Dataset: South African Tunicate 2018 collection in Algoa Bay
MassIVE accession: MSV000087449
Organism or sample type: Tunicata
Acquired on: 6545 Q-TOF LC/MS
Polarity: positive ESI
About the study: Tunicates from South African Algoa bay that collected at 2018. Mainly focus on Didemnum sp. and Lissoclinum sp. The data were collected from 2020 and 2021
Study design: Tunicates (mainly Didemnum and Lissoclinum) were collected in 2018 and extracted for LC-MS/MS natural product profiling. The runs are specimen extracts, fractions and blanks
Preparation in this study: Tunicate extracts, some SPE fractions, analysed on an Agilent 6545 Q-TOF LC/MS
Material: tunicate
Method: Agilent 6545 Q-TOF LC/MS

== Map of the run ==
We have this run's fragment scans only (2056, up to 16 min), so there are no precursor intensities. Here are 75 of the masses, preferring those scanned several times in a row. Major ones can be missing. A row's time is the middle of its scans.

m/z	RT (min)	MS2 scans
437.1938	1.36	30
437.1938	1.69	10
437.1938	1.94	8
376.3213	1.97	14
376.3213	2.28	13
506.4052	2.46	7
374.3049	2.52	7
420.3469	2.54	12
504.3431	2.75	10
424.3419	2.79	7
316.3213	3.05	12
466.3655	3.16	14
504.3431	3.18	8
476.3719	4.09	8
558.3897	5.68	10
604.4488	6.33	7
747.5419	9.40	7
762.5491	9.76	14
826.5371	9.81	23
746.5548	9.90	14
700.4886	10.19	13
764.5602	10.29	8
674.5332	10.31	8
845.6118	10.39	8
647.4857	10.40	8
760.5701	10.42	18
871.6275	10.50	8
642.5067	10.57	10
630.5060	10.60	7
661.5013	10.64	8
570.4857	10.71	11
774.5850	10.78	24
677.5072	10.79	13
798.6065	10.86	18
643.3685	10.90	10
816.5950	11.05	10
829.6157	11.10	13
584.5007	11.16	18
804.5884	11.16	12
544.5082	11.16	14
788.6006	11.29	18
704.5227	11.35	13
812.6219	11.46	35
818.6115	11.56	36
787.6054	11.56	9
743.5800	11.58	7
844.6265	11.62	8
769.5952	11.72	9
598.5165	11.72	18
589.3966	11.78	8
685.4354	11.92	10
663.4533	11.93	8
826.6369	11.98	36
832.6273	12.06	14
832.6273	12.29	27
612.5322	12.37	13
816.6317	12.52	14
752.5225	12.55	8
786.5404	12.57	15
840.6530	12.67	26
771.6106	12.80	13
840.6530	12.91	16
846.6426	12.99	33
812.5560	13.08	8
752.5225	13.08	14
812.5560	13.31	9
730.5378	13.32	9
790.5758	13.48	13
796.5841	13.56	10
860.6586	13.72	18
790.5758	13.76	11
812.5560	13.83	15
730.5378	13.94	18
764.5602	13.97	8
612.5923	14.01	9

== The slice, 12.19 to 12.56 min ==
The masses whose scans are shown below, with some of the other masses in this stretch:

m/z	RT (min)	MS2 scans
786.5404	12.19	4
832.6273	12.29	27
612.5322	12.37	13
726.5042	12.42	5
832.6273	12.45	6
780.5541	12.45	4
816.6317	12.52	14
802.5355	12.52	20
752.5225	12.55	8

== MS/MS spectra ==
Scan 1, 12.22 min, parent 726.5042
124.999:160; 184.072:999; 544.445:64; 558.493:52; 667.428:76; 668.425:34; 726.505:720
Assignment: Likely the lipid PC 32:4 (C40H72NO8P, [M+H]+).
Assigned peaks: 726.505 C40H73NO8P+ precursor | 667.428 C37H64O8P+ | 544.445 C31H63NO4P+ | 124.999 C2H6O4P+

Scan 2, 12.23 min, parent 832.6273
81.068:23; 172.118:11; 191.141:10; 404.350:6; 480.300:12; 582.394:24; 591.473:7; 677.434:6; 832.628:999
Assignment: Ion formula probably C47H87NNaO9+. This scan alone may not settle the call.

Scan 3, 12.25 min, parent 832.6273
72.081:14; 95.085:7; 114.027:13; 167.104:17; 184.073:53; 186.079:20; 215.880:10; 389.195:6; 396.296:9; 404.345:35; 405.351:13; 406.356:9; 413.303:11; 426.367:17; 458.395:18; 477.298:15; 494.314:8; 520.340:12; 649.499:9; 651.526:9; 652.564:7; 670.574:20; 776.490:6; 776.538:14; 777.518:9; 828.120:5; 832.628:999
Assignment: Neutral losses: C6H10O5 to 670.574, C6H12O6 to 652.564. Low-mass fragments fit 95.085 C7H11+, 72.081 C4H10N+.

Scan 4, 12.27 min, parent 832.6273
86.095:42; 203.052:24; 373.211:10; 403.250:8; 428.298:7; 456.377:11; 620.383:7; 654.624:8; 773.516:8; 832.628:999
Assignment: Ion formula probably C47H87NNaO9+. This scan alone may not settle the call.
Assigned peaks: 832.628 C47H87NNaO9+ precursor | 403.250 C27H33NO2+• | 203.052 C6H12NaO6+

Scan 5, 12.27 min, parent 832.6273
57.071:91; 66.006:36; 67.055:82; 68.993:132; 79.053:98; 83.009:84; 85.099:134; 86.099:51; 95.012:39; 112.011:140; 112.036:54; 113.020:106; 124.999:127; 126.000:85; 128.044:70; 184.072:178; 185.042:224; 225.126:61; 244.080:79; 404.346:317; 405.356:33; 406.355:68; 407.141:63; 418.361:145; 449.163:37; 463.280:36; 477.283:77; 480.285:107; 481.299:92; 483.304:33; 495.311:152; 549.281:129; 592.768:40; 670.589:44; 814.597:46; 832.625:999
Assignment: Low-mass fragments fit 95.012 C5H3O2+, 79.053 C6H7+.

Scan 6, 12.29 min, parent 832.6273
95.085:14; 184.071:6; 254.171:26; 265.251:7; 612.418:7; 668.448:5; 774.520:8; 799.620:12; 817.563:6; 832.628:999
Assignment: Likely the lipid HexCer 41:3;O3 (C47H87NO9, [M+Na]+). This scan alone may not settle the call.
Assigned peaks: 832.628 C47H87NNaO9+ precursor | 254.171 C12H25NNaO3+ | 95.085 C7H11+

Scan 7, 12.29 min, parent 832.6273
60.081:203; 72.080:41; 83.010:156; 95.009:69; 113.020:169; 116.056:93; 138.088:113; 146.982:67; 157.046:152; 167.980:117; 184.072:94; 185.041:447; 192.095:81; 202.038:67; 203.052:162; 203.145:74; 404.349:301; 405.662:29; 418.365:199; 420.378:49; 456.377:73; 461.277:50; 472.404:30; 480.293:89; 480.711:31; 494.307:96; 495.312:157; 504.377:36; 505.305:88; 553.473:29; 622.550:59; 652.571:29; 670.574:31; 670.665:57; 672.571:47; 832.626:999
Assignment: Likely the lipid HexCer 41:3;O3 (C47H87NO9, [M+Na]+). This scan alone may not settle the call.
Assigned peaks: 832.626 C47H87NNaO9+ precursor | 622.550 C40H73NNaO2+ | 456.377 C28H51NNaO2+ | 420.378 C25H51NNaO2+ | 203.052 C6H12NaO6+ | 185.041 C6H10NaO5+ | 157.046 C5H10NaO4+ | 138.088 C6H13NNaO+ | 113.020 C3H6NaO3+ | 95.009 C3H4NaO2+ | 83.010 C2H4NaO2+ | 72.080 C4H10N+ | 60.081 C3H10N+

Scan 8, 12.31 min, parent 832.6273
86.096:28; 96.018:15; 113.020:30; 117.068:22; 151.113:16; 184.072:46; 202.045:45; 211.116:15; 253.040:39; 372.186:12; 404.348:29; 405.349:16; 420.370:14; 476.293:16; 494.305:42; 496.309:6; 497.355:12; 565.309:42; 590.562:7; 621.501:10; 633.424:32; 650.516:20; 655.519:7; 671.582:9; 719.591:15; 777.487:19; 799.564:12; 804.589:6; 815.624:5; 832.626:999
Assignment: Low-mass fragments fit 96.018 C3H2N3O+, 86.096 C5H12N+.

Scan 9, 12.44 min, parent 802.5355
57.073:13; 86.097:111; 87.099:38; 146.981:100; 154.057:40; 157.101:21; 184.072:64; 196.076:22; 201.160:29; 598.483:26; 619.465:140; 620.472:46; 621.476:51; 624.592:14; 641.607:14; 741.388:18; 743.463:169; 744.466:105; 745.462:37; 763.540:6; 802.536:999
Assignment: [M+Na]+ of PC 36:5, C44H78NO8P.
Assigned peaks: 802.536 C44H78NNaO8P+ precursor | 745.462 C40H69NNaO8P+• | 744.466 C41H70NaO8P+• | 743.463 C41H69NaO8P+ | 620.472 C35H68NNaO4P+ | 196.076 C13H10NO+ | 157.101 C12H13+ | 146.981 C2H5NaO4P+ | 86.097 C5H12N+

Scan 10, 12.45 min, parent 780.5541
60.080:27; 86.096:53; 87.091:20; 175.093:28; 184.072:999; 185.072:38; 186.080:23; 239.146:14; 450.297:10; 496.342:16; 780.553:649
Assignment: PC 36:5, C44H78NO8P, [M+H]+; phosphatidylcholine by its class-specific fragments. Sum composition; the individual chains are not resolved.
Assigned peaks: 780.553 C44H79NO8P+ precursor | 86.096 C5H12N+

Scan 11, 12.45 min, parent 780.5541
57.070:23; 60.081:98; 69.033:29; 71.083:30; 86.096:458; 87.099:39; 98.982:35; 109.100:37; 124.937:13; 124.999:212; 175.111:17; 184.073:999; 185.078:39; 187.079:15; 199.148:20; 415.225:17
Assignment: Lipid: PC 36:5 (C44H78NO8P, [M+H]+). Sum composition; the individual chains are not resolved.
Assigned peaks: 124.999 C2H6O4P+ | 86.096 C5H12N+ | 60.081 C3H10N+

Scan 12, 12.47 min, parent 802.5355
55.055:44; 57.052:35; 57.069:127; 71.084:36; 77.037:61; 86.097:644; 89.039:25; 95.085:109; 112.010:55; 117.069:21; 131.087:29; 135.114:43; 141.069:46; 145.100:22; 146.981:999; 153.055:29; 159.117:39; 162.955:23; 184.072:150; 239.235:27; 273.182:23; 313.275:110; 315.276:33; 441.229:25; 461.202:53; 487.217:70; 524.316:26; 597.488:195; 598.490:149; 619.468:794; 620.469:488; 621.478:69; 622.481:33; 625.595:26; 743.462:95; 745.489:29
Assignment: C44H78NNaO8P+; most likely C44H78NO8P as [M+Na]+. No structure assigned.
Assigned peaks: 743.462 C41H69NaO8P+ | 597.488 C39H65O4+ | 461.202 C23H35NaO6P+ | 146.981 C2H5NaO4P+ | 141.069 C11H9+ | 95.085 C7H11+ | 86.097 C5H12N+ | 57.069 C4H9+ | 55.055 C4H7+

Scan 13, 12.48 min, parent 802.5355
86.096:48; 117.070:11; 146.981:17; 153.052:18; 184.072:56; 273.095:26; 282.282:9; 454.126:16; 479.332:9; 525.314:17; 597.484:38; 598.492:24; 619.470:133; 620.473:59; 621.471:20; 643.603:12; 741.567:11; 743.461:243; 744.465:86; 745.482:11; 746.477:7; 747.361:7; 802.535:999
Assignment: C44H78NNaO8P+; most likely C44H78NO8P as [M+Na]+. No structure assigned. Class: Glycerophospholipids.
Assigned peaks: 802.535 C44H78NNaO8P+ precursor | 743.461 C41H69NaO8P+ | 153.052 C6H10NaO3+ | 146.981 C2H5NaO4P+ | 117.070 C9H9+ | 86.096 C5H12N+

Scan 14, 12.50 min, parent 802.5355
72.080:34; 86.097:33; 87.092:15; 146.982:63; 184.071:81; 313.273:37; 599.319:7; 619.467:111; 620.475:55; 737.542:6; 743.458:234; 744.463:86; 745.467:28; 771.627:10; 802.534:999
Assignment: [M+Na]+ of PC 36:5, C44H78NO8P.
Assigned peaks: 802.534 C44H78NNaO8P+ precursor | 743.458 C41H69NaO8P+ | 313.273 C19H37O3+ | 146.982 C2H5NaO4P+ | 72.080 C4H10N+

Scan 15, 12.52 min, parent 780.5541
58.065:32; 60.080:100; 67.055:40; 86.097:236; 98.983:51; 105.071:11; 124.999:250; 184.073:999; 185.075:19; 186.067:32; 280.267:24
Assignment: Lipid: PC 36:5 (C44H78NO8P, [M+H]+). Only the total of carbons and double bonds is known.
Assigned peaks: 124.999 C2H6O4P+ | 98.983 H4O4P+ | 86.097 C5H12N+ | 60.080 C3H10N+

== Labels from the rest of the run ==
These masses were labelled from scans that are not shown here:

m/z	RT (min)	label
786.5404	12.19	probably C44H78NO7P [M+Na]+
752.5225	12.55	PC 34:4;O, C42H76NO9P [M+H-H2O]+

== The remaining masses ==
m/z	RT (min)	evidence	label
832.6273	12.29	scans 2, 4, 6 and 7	likely HexCer 41:3;O3, C47H87NO9 [M+Na]+
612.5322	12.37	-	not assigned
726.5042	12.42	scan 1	likely PC 32:4, C40H72NO8P [M+H]+
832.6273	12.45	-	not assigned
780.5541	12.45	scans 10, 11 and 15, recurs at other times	PC 36:5, C44H78NO8P [M+H]+ (perhaps background, or a peak's tail)
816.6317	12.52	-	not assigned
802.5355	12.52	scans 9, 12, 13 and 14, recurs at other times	PC 36:5, C44H78NO8P [M+Na]+ (perhaps background, or a peak's tail)